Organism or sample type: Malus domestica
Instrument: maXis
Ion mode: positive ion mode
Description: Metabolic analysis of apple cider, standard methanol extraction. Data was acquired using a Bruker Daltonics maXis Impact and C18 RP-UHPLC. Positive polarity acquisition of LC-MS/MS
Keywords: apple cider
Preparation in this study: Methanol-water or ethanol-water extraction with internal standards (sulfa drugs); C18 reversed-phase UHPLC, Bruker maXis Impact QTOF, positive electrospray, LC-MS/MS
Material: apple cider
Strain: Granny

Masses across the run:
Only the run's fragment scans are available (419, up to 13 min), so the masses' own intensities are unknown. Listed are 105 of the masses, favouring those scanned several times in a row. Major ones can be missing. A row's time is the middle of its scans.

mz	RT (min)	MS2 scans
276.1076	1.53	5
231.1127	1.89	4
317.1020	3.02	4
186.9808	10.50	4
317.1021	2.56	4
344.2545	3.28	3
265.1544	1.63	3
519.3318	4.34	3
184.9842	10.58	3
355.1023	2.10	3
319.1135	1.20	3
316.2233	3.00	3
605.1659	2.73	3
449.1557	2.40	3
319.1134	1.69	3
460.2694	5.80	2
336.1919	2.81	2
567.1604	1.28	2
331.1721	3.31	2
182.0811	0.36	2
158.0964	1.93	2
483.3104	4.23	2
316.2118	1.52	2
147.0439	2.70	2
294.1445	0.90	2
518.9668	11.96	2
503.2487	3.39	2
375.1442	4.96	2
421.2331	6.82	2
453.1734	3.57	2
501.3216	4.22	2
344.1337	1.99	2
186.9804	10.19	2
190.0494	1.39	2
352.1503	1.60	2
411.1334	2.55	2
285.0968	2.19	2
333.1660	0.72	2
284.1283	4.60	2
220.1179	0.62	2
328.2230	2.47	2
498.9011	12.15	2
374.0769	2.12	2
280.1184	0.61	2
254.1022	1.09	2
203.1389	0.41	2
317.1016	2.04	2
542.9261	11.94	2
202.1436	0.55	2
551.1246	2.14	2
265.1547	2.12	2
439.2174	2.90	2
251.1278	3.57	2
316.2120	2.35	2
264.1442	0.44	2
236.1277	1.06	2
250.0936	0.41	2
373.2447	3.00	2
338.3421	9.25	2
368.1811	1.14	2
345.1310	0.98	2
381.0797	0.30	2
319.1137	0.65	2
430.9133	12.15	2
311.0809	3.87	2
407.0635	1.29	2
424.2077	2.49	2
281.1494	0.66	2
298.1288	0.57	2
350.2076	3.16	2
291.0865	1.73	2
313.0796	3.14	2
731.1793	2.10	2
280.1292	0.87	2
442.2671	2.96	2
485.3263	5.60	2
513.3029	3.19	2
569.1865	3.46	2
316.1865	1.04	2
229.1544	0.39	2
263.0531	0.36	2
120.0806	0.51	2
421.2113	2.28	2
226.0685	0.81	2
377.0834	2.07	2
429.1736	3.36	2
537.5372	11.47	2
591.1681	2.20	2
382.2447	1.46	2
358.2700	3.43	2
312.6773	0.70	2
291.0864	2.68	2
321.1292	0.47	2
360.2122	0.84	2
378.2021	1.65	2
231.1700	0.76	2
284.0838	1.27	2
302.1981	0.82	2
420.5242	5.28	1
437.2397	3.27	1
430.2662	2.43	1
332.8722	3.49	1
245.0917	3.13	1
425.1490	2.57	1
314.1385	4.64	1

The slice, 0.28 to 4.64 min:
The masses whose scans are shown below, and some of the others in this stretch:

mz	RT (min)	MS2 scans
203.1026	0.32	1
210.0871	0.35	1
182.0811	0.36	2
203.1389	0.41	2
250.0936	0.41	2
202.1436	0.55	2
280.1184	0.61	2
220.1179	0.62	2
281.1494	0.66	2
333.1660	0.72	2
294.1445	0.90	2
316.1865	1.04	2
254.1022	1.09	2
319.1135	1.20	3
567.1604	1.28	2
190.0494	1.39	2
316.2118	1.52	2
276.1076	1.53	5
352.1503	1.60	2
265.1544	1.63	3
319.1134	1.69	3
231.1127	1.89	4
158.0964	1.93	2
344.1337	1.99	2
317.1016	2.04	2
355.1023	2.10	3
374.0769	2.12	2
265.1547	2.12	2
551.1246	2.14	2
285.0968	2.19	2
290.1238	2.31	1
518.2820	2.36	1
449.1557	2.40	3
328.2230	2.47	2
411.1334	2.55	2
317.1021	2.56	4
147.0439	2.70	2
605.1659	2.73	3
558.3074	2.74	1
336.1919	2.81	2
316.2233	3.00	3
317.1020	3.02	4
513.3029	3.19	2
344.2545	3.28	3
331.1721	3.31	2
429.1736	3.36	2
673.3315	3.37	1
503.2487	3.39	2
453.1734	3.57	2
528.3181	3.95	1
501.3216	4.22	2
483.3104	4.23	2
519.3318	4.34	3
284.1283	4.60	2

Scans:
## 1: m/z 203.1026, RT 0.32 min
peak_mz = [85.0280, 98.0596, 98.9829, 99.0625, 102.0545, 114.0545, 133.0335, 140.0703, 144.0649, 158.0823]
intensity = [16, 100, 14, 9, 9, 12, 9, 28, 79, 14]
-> Ion formula C8H15N2O4+; adduct and structure open. (p = 1.00). Likely class: Carboxylic acids and derivatives.
Fragment ions:
144.0649 = C6H10NO3+
140.0703 = C7H10NO2+
114.0545 = C5H8NO2+
102.0545 = C4H8NO2+
98.0596 = C5H8NO+
85.0280 = C4H5O2+

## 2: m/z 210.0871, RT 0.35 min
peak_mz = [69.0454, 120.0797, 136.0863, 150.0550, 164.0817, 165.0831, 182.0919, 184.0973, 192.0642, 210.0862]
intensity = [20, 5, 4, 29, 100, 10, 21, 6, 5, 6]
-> Ion formula C9H12N3O3+; adduct and structure open. (p = 0.99).
Fragment ions:
210.0862 = precursor
182.0919 = C8H12N3O2+
164.0817 = C8H10N3O+
150.0550 = C8H8NO2+
136.0863 = C7H10N3+
120.0797 = C8H10N+
69.0454 = C3H5N2+

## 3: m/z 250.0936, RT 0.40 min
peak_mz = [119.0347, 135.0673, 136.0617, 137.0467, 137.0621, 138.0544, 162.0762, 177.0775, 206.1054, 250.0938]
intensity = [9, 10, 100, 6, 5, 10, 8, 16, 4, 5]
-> Ion C10H12N5O3+, likely [M+H]+ of C10H11N5O3; structure open. (p = 0.83).
Fragment ions:
250.0938 = precursor
177.0775 = C8H9N4O+
138.0544 = C7H8NO2+
136.0617 = C5H6N5+
119.0347 = C5H3N4+

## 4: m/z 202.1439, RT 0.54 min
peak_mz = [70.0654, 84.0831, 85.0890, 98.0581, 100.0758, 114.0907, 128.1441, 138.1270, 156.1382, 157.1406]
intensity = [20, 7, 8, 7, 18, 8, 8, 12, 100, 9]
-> Ion C10H20NO3+, likely [M+H]+ of C10H19NO3; structure open. (p = 0.95). Likely class: Carboxylic acids and derivatives.
Chance of each structure for C10H19NO3 [M+H]+:
0.08 CC(=O)C(C)NC(CC(C)C)C(=O)O (in silico)
0.07 CCC(C)C(NC(C)C(C)=O)C(=O)O (in silico)
0.85 something else
Fragment ions:
156.1382 = C9H18NO+
138.1270 = C9H16N+
128.1441 = C8H18N+
114.0907 = C6H12NO+
100.0758 = C5H10NO+
70.0654 = C4H8N+

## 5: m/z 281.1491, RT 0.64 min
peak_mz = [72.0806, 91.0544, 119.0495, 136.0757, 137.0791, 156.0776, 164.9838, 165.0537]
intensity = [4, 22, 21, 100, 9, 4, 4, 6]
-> Ion C14H21N2O4+, likely [M+H]+ of C14H20N2O4; structure open. (p = 0.95). Likely class: Carboxylic acids and derivatives.
Chance of each structure for C14H20N2O4 [M+H]+:
0.11 CCCC(N)C(=O)NC(Cc1ccc(O)cc1)C(=O)O
0.05 Tyrosyl-Valine, CC(C)C(NC(=O)C(N)Cc1ccc(O)cc1)C(=O)O
0.03 CCC(CN)C(=O)NC(Cc1ccc(O)cc1)C(=O)O
0.81 something else
Fragment ions:
165.0537 = C9H9O3+
136.0757 = C8H10NO+
119.0495 = C8H7O+
91.0544 = C7H7+
72.0806 = C4H10N+

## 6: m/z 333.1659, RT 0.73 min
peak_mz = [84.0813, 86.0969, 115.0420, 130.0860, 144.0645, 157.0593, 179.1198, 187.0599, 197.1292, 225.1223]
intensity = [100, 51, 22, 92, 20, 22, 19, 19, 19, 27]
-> Tentative composition C14H25N2O7+. (p = 0.53).
Fragment ions:
225.1223 = C11H17N2O3+
187.0599 = C8H11O5+
144.0645 = C6H10NO3+
130.0860 = C6H12NO2+
115.0420 = C8H5N+•
86.0969 = C5H12N+
84.0813 = C5H10N+

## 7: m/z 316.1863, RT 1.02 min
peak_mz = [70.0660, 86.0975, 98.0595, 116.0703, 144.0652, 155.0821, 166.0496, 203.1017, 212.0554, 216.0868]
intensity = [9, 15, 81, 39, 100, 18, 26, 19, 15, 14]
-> Ion C14H26N3O5+, likely [M+H]+ of C14H25N3O5; structure open. This scan alone may not settle the call. (p = 0.92).
Chance of each structure for C14H25N3O5 [M+H]+:
0.06 Ile-Ser-Pro, CCC(C)C(N)C(=O)NC(CO)C(=O)N1CCCC1C(=O)O
0.05 Leu-Ser-Pro, CC(C)CC(N)C(=O)NC(CO)C(=O)N1CCCC1C(=O)O
0.89 something else
Fragment ions:
216.0868 = C9H14NO5+
203.1017 = C8H15N2O4+
166.0496 = C8H8NO3+
155.0821 = C7H11N2O2+
144.0652 = C6H10NO3+
116.0703 = C5H10NO2+
98.0595 = C5H8NO+
70.0660 = C4H8N+

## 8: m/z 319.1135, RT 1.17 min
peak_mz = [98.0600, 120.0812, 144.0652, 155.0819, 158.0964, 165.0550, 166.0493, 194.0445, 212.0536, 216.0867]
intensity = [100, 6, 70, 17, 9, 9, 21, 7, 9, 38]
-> Ion C12H19N2O8+, likely [M+H]+ of C12H18N2O8; structure open. (p = 0.89).
Fragment ions:
216.0867 = C9H14NO5+
194.0445 = C9H8NO4+
166.0493 = C8H8NO3+
165.0550 = C9H9O3+
158.0964 = C11H12N+
155.0819 = C7H11N2O2+
144.0652 = C6H10NO3+
120.0812 = C8H10N+
98.0600 = C5H8NO+

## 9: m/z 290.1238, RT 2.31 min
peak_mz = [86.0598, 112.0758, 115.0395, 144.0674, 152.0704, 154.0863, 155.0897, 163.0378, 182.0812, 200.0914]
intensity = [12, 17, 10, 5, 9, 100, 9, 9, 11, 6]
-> Ion formula C12H20NO7+; adduct and structure open. (p = 0.92). Likely class: Carboxylic acids and derivatives.
Fragment ions:
200.0914 = C9H14NO4+
182.0812 = C9H12NO3+
163.0378 = C9H7O3+
154.0863 = C8H12NO2+
152.0704 = C8H10NO2+
115.0395 = C5H7O3+
112.0758 = C6H10NO+
86.0598 = C4H8NO+

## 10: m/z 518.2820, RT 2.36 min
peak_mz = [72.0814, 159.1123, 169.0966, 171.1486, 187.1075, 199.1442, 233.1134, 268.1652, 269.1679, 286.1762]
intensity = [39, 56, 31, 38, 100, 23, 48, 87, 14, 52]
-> Ion C22H40N5O9+, likely [M+H]+ of C22H39N5O9; structure open. (p = 1.00).
Chance of each structure for C22H39N5O9 [M+H]+:
0.11 CC(C)C(N)C(=O)NC(CO)C(=O)NC(C(=O)NC(C(=O)NC(CC(=O)O)C(=O)O)C(C)C)C(C)C (in silico)
0.05 CC(C)C(NC(=O)C(N)CO)C(=O)NC(C(=O)NC(C(=O)NC(CC(=O)O)C(=O)O)C(C)C)C(C)C (in silico)
0.84 something else
Fragment ions:
286.1762 = C13H24N3O4+
268.1652 = C13H22N3O3+
233.1134 = C9H17N2O5+
199.1442 = C10H19N2O2+
187.1075 = C8H15N2O3+
171.1486 = C9H19N2O+
169.0966 = C8H13N2O2+
159.1123 = C7H15N2O2+
72.0814 = C4H10N+

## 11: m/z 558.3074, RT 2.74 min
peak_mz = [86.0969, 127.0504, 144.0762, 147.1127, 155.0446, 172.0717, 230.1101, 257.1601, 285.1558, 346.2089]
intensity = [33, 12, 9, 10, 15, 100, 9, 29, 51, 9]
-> Small ions: 172.0717 C6H10N3O3+, 155.0446 C6H7N2O3+, 147.1127 C6H15N2O2+, 144.0762 C5H10N3O2+, 127.0504 C5H7N2O2+, 86.0969 C5H12N+.

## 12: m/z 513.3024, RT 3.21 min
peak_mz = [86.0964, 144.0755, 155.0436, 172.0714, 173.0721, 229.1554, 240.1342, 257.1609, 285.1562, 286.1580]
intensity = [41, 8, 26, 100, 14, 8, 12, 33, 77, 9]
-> Ion C23H41N6O7+, likely [M+H]+ of C23H40N6O7; structure open. (p = 0.96). Likely class: Polypeptides.
Fragment ions:
285.1562 = C12H21N4O4+
257.1609 = C11H21N4O3+
240.1342 = C11H18N3O3+
172.0714 = C6H10N3O3+
86.0964 = C5H12N+

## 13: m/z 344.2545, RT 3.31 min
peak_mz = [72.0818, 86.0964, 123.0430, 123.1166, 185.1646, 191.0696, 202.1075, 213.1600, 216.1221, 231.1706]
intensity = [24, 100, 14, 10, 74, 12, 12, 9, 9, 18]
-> Ion C17H34N3O4+, likely [M+H]+ of C17H33N3O4; structure open. (p = 0.99). Likely class: Polypeptides.
Fragment ions:
231.1706 = C11H23N2O3+
216.1221 = C10H18NO4+
213.1600 = C11H21N2O2+
202.1075 = C9H16NO4+
185.1646 = C10H21N2O+
123.1166 = C9H15+
123.0430 = C7H7O2+
86.0964 = C5H12N+

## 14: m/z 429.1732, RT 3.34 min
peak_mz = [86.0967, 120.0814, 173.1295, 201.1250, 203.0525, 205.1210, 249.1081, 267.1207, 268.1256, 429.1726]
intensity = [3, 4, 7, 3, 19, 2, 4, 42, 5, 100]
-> Ion C18H30NaO10+, likely [M+Na]+ of C18H30O10; structure open. (p = 0.97).
Fragment ions:
429.1726 = precursor
267.1207 = C12H20NaO5+
203.0525 = C6H12NaO6+
201.1250 = C12H18NaO+

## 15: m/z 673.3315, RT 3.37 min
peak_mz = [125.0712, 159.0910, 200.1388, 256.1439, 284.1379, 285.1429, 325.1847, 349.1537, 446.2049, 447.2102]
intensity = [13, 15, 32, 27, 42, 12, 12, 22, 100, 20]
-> Small ions: 159.0910 C10H11N2+, 125.0712 C6H9N2O+.

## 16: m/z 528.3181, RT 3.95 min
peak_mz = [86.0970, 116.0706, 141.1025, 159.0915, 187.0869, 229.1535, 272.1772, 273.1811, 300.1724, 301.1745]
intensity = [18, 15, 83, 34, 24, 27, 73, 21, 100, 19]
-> Tentative composition C28H42N5O5+. (p = 0.74).
Fragment ions:
300.1724 = C19H24O3+•
272.1772 = C18H24O2+•
229.1535 = C11H21N2O3+
187.0869 = C11H11N2O+
159.0915 = C10H11N2+
141.1025 = C7H13N2O+
116.0706 = C5H10NO2+
86.0970 = C5H12N+

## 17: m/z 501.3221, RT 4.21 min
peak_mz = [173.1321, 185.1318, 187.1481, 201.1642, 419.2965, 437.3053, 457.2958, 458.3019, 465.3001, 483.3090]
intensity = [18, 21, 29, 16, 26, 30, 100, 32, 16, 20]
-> Ion formula C30H45O6+; adduct and structure open. (p = 1.00).
Fragment ions:
483.3090 = C30H43O5+
465.3001 = C30H41O4+
457.2958 = C28H41O5+
437.3053 = C29H41O3+
201.1642 = C15H21+
187.1481 = C14H19+
185.1318 = C14H17+
173.1321 = C13H17+

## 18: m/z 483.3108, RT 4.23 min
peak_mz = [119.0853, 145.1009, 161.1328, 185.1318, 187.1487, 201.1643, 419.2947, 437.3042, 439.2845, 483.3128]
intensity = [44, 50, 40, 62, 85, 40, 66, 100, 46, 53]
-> Ion formula C30H43O5+; adduct and structure open. (p = 1.00).
Fragment ions:
483.3128 = precursor
439.2845 = C28H39O4+
437.3042 = C29H41O3+
419.2947 = C29H39O2+
201.1643 = C15H21+
187.1487 = C14H19+
185.1318 = C14H17+
161.1328 = C12H17+
145.1009 = C11H13+
119.0853 = C9H11+

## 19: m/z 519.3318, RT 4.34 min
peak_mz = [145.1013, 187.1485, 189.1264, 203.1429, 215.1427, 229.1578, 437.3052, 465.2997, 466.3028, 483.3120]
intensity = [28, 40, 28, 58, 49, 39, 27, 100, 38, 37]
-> Level 3: related to the [M+H]+ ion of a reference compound, CC1CCC2(C(=O)O)CCC3(C)C(=CCC4C5(C)C(O)C(O)C(O)C(C)(C)C5CCC43C)C2C1(C)O, with +O -H2 (+13.9793 Da). Ion C30H47O7+, neutral C30H46O7. Treat the relationship as a lead only.
Fragment ions:
465.2997 = C30H41O4+
437.3052 = C29H41O3+
229.1578 = C16H21O+
215.1427 = C15H19O+
203.1429 = C14H19O+
189.1264 = C13H17O+
187.1485 = C14H19+
145.1013 = C11H13+

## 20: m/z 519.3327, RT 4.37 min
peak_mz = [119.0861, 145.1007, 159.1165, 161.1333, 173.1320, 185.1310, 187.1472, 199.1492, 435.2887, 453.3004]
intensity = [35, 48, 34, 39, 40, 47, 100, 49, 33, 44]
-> Ion C30H47O7+, likely [M+H]+ of C30H46O7; structure open. (p = 0.96).
Fragment ions:
453.3004 = C29H41O4+
435.2887 = C29H39O3+
187.1472 = C14H19+
173.1320 = C13H17+
159.1165 = C12H15+
145.1007 = C11H13+
119.0861 = C9H11+

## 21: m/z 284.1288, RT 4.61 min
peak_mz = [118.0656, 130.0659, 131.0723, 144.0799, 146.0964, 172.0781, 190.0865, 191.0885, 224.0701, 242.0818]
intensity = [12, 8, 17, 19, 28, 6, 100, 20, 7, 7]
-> Ion C17H18NO3+, likely [M+H]+ of C17H17NO3; structure open. (p = 0.94).
Fragment ions:
242.0818 = C14H12NO3+
224.0701 = C14H10NO2+
190.0865 = C11H12NO2+
146.0964 = C10H12N+
144.0799 = C10H10N+
131.0723 = C9H9N+•
130.0659 = C9H8N+
118.0656 = C8H8N+

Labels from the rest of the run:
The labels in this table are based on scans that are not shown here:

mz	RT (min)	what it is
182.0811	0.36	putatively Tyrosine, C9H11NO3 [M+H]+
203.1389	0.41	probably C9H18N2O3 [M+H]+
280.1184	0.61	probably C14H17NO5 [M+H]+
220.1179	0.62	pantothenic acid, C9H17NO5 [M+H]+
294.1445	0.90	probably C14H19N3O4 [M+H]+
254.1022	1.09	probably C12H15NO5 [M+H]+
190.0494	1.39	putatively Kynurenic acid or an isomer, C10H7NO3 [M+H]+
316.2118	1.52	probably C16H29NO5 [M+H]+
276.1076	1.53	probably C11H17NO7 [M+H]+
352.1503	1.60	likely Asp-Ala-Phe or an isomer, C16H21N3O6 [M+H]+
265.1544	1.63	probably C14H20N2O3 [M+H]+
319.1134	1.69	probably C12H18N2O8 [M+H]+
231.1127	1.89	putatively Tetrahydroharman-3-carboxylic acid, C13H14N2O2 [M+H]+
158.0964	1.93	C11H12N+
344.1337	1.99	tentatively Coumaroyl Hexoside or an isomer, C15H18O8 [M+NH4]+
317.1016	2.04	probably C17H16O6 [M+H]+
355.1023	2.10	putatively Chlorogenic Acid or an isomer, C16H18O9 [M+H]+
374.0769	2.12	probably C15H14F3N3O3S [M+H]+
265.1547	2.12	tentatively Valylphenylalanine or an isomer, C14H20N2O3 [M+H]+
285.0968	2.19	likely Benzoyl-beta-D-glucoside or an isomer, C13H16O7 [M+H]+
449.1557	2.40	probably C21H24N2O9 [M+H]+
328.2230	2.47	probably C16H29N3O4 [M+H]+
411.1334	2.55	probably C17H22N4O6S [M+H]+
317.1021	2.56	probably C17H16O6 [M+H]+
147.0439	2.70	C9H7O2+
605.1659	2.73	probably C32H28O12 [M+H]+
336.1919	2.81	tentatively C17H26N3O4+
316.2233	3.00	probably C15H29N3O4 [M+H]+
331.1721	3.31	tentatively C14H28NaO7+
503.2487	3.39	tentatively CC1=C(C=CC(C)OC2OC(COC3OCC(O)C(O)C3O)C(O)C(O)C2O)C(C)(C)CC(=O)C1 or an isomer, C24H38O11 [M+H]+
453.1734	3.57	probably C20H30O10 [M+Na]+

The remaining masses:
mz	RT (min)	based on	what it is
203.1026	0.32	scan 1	C8H15N2O4+
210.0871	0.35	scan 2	C9H12N3O3+
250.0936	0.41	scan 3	probably C10H11N5O3 [M+H]+
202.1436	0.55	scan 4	probably C10H19NO3 [M+H]+
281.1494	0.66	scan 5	probably C14H20N2O4 [M+H]+
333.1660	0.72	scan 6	tentatively C14H25N2O7+
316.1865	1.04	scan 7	probably C14H25N3O5 [M+H]+
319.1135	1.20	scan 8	probably C12H18N2O8 [M+H]+
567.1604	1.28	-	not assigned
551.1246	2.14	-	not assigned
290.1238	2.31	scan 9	C12H20NO7+
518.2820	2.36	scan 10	probably C22H39N5O9 [M+H]+
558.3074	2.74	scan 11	not assigned
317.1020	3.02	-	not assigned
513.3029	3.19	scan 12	probably C23H40N6O7 [M+H]+
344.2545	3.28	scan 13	probably C17H33N3O4 [M+H]+
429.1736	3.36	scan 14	probably C18H30O10 [M+Na]+
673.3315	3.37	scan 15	not assigned
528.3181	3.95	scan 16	tentatively C28H42N5O5+
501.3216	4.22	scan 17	C30H45O6+
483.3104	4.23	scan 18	C30H43O5+
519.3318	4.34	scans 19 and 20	probably C30H46O7 [M+H]+
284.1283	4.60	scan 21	probably C17H17NO3 [M+H]+